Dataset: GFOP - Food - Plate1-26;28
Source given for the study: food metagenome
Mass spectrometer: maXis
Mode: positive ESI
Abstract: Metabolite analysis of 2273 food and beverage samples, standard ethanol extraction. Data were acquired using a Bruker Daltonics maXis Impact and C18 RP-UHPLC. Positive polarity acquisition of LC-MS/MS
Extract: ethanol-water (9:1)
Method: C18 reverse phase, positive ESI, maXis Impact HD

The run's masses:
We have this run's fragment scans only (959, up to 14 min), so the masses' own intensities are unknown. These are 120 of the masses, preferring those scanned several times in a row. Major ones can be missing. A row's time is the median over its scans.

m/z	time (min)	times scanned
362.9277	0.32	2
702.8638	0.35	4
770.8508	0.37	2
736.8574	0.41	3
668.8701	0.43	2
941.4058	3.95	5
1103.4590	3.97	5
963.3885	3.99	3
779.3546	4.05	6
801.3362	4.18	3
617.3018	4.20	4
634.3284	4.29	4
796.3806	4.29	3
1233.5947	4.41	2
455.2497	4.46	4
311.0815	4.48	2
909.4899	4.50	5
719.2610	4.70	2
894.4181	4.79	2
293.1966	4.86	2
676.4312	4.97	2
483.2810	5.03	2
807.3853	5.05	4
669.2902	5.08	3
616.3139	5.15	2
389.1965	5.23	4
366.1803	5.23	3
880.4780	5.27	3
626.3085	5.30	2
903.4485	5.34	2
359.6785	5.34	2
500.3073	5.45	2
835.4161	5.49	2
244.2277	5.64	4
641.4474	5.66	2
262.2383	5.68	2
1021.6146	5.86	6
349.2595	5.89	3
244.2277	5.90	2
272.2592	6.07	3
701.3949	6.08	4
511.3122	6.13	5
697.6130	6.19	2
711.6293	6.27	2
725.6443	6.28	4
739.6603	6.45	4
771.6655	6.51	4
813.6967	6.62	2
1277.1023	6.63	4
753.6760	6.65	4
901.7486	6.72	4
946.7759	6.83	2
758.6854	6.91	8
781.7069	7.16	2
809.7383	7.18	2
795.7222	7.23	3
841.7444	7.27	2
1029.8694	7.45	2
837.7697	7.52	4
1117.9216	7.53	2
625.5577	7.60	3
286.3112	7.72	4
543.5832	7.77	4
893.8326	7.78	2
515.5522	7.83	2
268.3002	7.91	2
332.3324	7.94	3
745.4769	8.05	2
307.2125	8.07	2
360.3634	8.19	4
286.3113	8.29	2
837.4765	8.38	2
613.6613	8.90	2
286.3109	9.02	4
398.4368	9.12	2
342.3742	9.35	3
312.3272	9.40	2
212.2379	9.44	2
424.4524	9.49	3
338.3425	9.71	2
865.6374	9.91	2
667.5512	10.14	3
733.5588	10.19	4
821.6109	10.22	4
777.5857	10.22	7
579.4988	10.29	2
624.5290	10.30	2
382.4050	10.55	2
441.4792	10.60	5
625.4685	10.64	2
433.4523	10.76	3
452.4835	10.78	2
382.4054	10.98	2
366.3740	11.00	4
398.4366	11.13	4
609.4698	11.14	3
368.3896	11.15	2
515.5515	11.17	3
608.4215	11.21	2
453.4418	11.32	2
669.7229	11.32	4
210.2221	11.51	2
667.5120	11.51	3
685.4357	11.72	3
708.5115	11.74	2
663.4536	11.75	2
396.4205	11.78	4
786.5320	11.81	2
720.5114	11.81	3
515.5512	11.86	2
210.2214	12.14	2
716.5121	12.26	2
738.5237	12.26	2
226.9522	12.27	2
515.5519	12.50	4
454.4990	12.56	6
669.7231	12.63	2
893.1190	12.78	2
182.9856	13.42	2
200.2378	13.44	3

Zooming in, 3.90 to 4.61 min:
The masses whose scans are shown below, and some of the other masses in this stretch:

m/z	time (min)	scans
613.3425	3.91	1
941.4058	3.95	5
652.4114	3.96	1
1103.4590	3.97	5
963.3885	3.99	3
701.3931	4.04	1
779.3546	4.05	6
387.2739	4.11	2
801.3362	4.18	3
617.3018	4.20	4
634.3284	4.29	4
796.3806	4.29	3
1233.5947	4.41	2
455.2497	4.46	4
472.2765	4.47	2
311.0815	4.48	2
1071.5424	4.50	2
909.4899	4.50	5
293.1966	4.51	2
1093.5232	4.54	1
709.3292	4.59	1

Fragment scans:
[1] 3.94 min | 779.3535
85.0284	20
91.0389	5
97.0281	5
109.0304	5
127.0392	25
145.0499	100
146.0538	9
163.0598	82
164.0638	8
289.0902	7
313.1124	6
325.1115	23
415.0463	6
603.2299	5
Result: [M+H]+ of C32H58O21; a weak lead is CCCCCCCCOC1OC(COC2OC(COC3OC(COC4OC(CO)C(O)C(O)C4O)C(O)C(O)C3O)C(O)C(O)C2O)C(O)C(O)C1O or something close to it.
Peak assignments:
313.1124 = C11H21O10+
163.0598 = C6H11O5+
145.0499 = C6H9O4+
127.0392 = C6H7O3+
97.0281 = C5H5O2+
91.0389 = C3H7O3+
85.0284 = C4H5O2+

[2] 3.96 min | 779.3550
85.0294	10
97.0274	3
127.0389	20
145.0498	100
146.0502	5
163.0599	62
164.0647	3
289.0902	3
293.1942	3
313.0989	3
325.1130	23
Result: [M+H]+ of C32H58O21; a weak lead is CCCCCCCCOC1OC(COC2OC(COC3OC(COC4OC(CO)C(O)C(O)C4O)C(O)C(O)C3O)C(O)C(O)C2O)C(O)C(O)C1O or something close to it.
Peak assignments:
325.1130 = C12H21O10+
163.0599 = C6H11O5+
145.0498 = C6H9O4+
127.0389 = C6H7O3+
85.0294 = C4H5O2+

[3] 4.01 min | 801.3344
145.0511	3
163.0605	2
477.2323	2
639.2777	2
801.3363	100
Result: Best ion formula, uncertain: C32H58NaO21+. This ion alone may not settle the call.

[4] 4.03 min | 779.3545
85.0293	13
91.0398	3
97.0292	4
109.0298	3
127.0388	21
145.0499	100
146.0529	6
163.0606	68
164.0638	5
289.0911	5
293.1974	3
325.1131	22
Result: [M+H]+ of C32H58O21; a weak lead is CCCCCCCCOC1OC(COC2OC(COC3OC(COC4OC(CO)C(O)C(O)C4O)C(O)C(O)C3O)C(O)C(O)C2O)C(O)C(O)C1O or something close to it.
Peak assignments:
325.1131 = C12H21O10+
289.0911 = C12H17O8+
163.0606 = C6H11O5+
145.0499 = C6H9O4+
127.0388 = C6H7O3+
97.0292 = C5H5O2+
85.0293 = C4H5O2+

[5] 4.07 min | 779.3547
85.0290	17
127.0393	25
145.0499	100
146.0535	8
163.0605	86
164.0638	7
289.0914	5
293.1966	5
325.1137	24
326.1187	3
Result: [M+H]+ of C32H58O21; a weak lead is CCCCCCCCOC1OC(COC2OC(COC3OC(COC4OC(CO)C(O)C(O)C4O)C(O)C(O)C3O)C(O)C(O)C2O)C(O)C(O)C1O or something close to it.
Peak assignments:
325.1137 = C12H21O10+
293.1966 = C14H29O6+
289.0914 = C12H17O8+
163.0605 = C6H11O5+
145.0499 = C6H9O4+
127.0393 = C6H7O3+
85.0290 = C4H5O2+

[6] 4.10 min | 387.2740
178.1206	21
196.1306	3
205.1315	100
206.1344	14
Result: Composition C20H36N4NaO2+; not identified further.
Peak assignments:
205.1315 = C10H18N2NaO+ (C10H18N2O lost)
178.1206 = C9H17NNaO+

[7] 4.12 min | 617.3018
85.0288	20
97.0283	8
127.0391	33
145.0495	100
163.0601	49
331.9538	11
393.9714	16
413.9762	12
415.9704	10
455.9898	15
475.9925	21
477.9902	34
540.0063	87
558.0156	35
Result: Likely formula C26H48O16 ([M+H]+, ion C26H49O16+). Some main peaks are unassigned, so the spectrum may be mixed.

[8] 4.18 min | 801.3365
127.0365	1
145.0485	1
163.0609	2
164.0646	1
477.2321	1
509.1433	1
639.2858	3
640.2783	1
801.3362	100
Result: [M+Na]+ of C32H58O21; a weak lead is CCCCCCCCOC1OC(COC2OC(COC3OC(COC4OC(CO)C(O)C(O)C4O)C(O)C(O)C3O)C(O)C(O)C2O)C(O)C(O)C1O or something close to it. This ion alone may not settle the call.
Peak assignments:
801.3362 = C32H58NaO21+ (precursor)
639.2858 = C26H48NaO16+ (C6H10O5 lost)
477.2321 = C20H38NaO11+
163.0609 = C6H11O5+
127.0365 = C4H8NaO3+

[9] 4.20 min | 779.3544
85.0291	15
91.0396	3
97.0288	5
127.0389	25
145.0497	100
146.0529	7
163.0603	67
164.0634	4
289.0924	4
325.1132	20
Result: [M+H]+ of C32H58O21; a weak lead is CCCCCCCCOC1OC(COC2OC(COC3OC(COC4OC(CO)C(O)C(O)C4O)C(O)C(O)C3O)C(O)C(O)C2O)C(O)C(O)C1O or something close to it.
Peak assignments:
325.1132 = C12H21O10+
163.0603 = C6H11O5+
145.0497 = C6H9O4+
127.0389 = C6H7O3+
97.0288 = C5H5O2+
85.0291 = C4H5O2+

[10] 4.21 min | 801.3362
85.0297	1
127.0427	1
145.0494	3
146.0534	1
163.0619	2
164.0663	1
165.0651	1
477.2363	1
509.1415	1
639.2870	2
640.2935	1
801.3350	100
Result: Composition C32H58NaO21+; not identified further. This ion alone may not settle the call.

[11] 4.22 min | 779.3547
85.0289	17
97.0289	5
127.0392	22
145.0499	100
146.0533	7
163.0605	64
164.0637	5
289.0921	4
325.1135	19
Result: [M+H]+ of C32H58O21; a weak lead is CCCCCCCCOC1OC(COC2OC(COC3OC(COC4OC(CO)C(O)C(O)C4O)C(O)C(O)C3O)C(O)C(O)C2O)C(O)C(O)C1O or something close to it.
Peak assignments:
325.1135 = C12H21O10+
163.0605 = C6H11O5+
145.0499 = C6H9O4+
127.0392 = C6H7O3+
97.0289 = C5H5O2+
85.0289 = C4H5O2+

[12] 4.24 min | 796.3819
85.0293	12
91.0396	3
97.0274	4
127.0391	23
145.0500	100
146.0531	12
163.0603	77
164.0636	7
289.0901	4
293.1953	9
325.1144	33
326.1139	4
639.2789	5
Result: Best ion formula, uncertain: C32H62NO21+. This ion alone may not settle the call.
Peak assignments:
325.1144 = C12H21O10+
293.1953 = C14H29O6+
163.0603 = C6H11O5+
145.0500 = C6H9O4+
127.0391 = C6H7O3+
85.0293 = C4H5O2+

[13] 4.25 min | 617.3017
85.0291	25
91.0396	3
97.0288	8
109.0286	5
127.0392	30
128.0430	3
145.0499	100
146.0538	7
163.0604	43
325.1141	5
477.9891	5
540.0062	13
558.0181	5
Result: Likely formula C26H48O16 ([M+H]+, ion C26H49O16+).
Peak assignments:
325.1141 = C12H21O10+
163.0604 = C6H11O5+
145.0499 = C6H9O4+
127.0392 = C6H7O3+
109.0286 = C6H5O2+
97.0288 = C5H5O2+
85.0291 = C4H5O2+

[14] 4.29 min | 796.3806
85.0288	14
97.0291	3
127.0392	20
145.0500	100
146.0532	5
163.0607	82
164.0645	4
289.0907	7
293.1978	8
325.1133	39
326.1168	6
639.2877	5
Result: Small ions: 145.0500 C6H9O4+, 127.0392 C6H7O3+, 85.0288 C4H5O2+. No confident formula. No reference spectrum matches.

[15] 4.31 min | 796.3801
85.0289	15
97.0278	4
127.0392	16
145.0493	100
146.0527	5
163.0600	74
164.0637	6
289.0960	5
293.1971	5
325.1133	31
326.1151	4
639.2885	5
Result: Small ions: 127.0392 C6H7O3+, 85.0289 C4H5O2+. No confident formula. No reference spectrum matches.

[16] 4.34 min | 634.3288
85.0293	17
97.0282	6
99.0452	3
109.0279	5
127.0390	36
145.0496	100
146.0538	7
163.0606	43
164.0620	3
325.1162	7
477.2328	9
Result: Likely formula C26H48O16 ([M+NH4]+, ion C26H52NO16+).
Possible structures for C26H48O16 [M+NH4]+ (probability):
CCCCCCCCOC1OC(COC2OC(COC3OC(CO)C(O)C(O)C3O)C(O)C(O)C2O)C(O)C(O)C1O 9%
CCCCCCCCOC1OC(COC2OC(CO)C(O)C(O)C2O)C(O)C(OC2OC(CO)C(O)C(O)C2O)C1O 7%
CCCCCCCCOC1OC(CO)C(OC2OC(CO)C(OC3OC(CO)C(O)C(O)C3O)C(O)C2O)C(O)C1O 4%
other 80%
Peak assignments:
163.0606 = C6H11O5+
145.0496 = C6H9O4+
127.0390 = C6H7O3+
109.0279 = C6H5O2+
97.0282 = C5H5O2+
85.0293 = C4H5O2+

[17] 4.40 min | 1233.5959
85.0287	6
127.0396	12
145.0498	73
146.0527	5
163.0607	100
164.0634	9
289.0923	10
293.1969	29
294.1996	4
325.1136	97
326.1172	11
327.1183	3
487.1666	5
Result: Best ion formula, uncertain: C59H93O27+.
Peak assignments:
487.1666 = C18H31O15+
325.1136 = C12H21O10+
293.1969 = C14H29O6+
289.0923 = C12H17O8+
163.0607 = C6H11O5+
145.0498 = C6H9O4+
127.0396 = C6H7O3+
85.0287 = C4H5O2+

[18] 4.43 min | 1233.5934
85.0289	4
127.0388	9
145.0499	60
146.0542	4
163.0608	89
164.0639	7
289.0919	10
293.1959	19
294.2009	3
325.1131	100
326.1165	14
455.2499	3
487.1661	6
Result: Best ion formula, uncertain: C59H93O27+.
Peak assignments:
487.1661 = C18H31O15+
325.1131 = C12H21O10+
293.1959 = C14H29O6+
289.0919 = C12H17O8+
163.0608 = C6H11O5+
145.0499 = C6H9O4+
127.0388 = C6H7O3+

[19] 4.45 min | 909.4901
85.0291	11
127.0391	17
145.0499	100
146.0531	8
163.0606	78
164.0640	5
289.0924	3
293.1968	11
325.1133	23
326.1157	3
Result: Best ion formula, uncertain: C40H77O22+. This ion alone may not settle the call.
Peak assignments:
325.1133 = C12H21O10+
293.1968 = C14H29O6+
163.0606 = C6H11O5+
145.0499 = C6H9O4+
127.0391 = C6H7O3+
85.0291 = C4H5O2+

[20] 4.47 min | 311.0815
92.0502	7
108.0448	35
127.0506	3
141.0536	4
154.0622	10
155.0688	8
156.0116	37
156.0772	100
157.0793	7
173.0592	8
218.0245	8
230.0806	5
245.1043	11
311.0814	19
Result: [M+H]+ of C12H14N4O4S, probably Sulfadimethoxine, COc1cc(NS(=O)(=O)c2ccc(N)cc2)nc(OC)n1. Class: Benzene and substituted derivatives.
Possible structures for C12H14N4O4S [M+H]+ (probability):
Sulfadimethoxine, COc1cc(NS(=O)(=O)c2ccc(N)cc2)nc(OC)n1 79%
sulphamoprine, COc1cc(OC)nc(NS(=O)(=O)c2ccc(N)cc2)n1 9%
Sulfadoxine, COc1ncnc(NS(=O)(=O)c2ccc(N)cc2)c1OC 5%
other 7%
Peak assignments:
311.0814 = C12H15N4O4S+ (precursor)
245.1043 = C12H13N4O2+ (H2O2S lost)
156.0772 = C6H10N3O2+ (piece *Nc1cc(OC)nc(OC)n1)
156.0116 = C6H6NO2S+ (piece *S(=O)(=O)c1ccc(N)cc1)
154.0622 = C6H8N3O2+ (piece *Nc1cc(OC)nc(OC)n1)
108.0448 = C6H6NO+
92.0502 = C6H6N+ (piece *c1ccc(N)cc1)

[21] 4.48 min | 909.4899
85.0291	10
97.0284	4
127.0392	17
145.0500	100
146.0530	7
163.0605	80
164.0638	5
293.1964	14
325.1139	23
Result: Best ion formula, uncertain: C40H77O22+. This ion alone may not settle the call.
Peak assignments:
325.1139 = C12H21O10+
293.1964 = C14H29O6+
163.0605 = C6H11O5+
145.0500 = C6H9O4+
127.0392 = C6H7O3+
85.0291 = C4H5O2+

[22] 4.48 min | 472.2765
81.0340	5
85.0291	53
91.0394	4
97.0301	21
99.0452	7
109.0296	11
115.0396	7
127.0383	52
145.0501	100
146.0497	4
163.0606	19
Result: Likely formula C20H38O11 ([M+NH4]+, ion C20H42NO11+). Class: Fatty Acyls.
Possible structures for C20H38O11 [M+NH4]+ (probability):
CCCCCCCCOC1OC(CO)C(OC2OC(CO)C(O)C(O)C2O)C(O)C1O 18%
other 82%
Peak assignments:
163.0606 = C6H11O5+
145.0501 = C6H9O4+
127.0383 = C6H7O3+
115.0396 = C5H7O3+
109.0296 = C6H5O2+
99.0452 = C5H7O2+
91.0394 = C3H7O3+
85.0291 = C4H5O2+
81.0340 = C5H5O+

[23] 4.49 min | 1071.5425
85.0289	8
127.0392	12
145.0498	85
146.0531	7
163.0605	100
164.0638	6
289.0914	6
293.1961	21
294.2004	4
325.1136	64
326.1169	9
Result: Best ion formula, uncertain: C53H83O22+. This ion alone may not settle the call.
Peak assignments:
325.1136 = C12H21O10+
293.1961 = C14H29O6+
289.0914 = C12H17O8+
163.0605 = C6H11O5+
145.0498 = C6H9O4+
127.0392 = C6H7O3+
85.0289 = C4H5O2+

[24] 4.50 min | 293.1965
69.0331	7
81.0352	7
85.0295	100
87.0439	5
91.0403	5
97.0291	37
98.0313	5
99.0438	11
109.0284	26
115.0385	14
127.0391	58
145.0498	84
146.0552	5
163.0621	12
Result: Composition C14H29O6+; not identified further.
Peak assignments:
145.0498 = C6H9O4+
127.0391 = C6H7O3+
115.0385 = C5H7O3+
109.0284 = C6H5O2+
99.0438 = C5H7O2+
97.0291 = C5H5O2+
87.0439 = C4H7O2+
85.0295 = C4H5O2+
69.0331 = C4H5O+

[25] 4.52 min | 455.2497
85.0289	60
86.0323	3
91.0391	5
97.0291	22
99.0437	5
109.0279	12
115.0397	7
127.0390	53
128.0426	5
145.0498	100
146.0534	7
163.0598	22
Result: Comes out with scan 22, and together they fit one molecule, C20H38O11, as [M+NH4]+ there and [M+H]+ here. The ion is then C20H39O11+.
Peak assignments:
163.0598 = C6H11O5+
145.0498 = C6H9O4+
127.0390 = C6H7O3+
115.0397 = C5H7O3+
109.0279 = C6H5O2+
99.0437 = C5H7O2+
97.0291 = C5H5O2+
91.0391 = C3H7O3+
85.0289 = C4H5O2+

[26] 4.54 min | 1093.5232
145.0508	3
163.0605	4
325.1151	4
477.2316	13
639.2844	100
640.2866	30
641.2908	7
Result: Best ion formula, uncertain: C53H82NaO22+. This ion alone may not settle the call.
Peak assignments:
477.2316 = C20H38NaO11+

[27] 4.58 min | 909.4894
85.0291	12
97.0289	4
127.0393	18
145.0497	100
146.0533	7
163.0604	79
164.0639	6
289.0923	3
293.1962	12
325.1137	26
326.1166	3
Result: Comes out with scan 22, and the two masses fit one molecule, C20H38O11, as [M+NH4]+ there and [2M+H]+ here. Going by this scan only: Small ions: 127.0393 C6H7O3+, 85.0291 C4H5O2+. No confident formula. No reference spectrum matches.

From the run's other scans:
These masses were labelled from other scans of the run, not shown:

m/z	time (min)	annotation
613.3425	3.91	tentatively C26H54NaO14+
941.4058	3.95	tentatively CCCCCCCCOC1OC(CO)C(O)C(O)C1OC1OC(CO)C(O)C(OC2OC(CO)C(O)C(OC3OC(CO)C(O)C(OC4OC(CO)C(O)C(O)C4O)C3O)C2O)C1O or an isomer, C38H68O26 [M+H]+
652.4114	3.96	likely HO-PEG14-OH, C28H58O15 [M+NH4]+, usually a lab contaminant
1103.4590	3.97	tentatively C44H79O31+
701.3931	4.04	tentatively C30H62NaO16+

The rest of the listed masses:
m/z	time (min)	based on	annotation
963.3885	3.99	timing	probably [M+Na]+ of the molecule that gives 941.4058 (C38H68O26)
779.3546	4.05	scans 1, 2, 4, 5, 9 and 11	tentatively CCCCCCCCOC1OC(COC2OC(COC3OC(COC4OC(CO)C(O)C(O)C4O)C(O)C(O)C3O)C(O)C(O)C2O)C(O)C(O)C1O or an isomer, C32H58O21 [M+H]+
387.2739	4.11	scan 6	C20H36N4NaO2+
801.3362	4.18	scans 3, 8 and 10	tentatively CCCCCCCCOC1OC(COC2OC(COC3OC(COC4OC(CO)C(O)C(O)C4O)C(O)C(O)C3O)C(O)C(O)C2O)C(O)C(O)C1O or an isomer, C32H58O21 [M+Na]+
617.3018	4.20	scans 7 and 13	probably C26H48O16 [M+H]+ (the spectrum may be mixed)
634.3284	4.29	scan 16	probably C26H48O16 [M+NH4]+
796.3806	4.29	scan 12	tentatively C32H62NO21+
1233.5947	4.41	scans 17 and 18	tentatively C59H93O27+
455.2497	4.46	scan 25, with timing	probably [M+H]+ of the molecule that gives 472.2765 (C20H38O11)
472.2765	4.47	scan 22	probably C20H38O11 [M+NH4]+
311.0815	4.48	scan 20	likely Sulfadimethoxine, C12H14N4O4S [M+H]+, often an added standard
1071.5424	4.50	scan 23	tentatively C53H83O22+
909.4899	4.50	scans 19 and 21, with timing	probably [2M+H]+ of the molecule that gives 472.2765 (C20H38O11)
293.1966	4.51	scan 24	C14H29O6+
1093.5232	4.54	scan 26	tentatively C53H82NaO22+
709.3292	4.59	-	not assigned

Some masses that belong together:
- At 3.95 min, 2 masses probably come from one molecule, tentatively CCCCCCCCOC1OC(CO)C(O)C(O)C1OC1OC(CO)C(O)C(OC2OC(CO)C(O)C(OC3OC(CO)C(O)C(OC4OC(CO)C(O)C(O)C4O)C3O)C2O)C1O or an isomer (C38H68O26): 941.4058 [M+H]+ and 963.3885 [M+Na]+.
- At 4.47 min, 3 masses probably come from one molecule, C20H38O11: 472.2765 [M+NH4]+, 455.2497 [M+H]+ and 909.4899 [2M+H]+.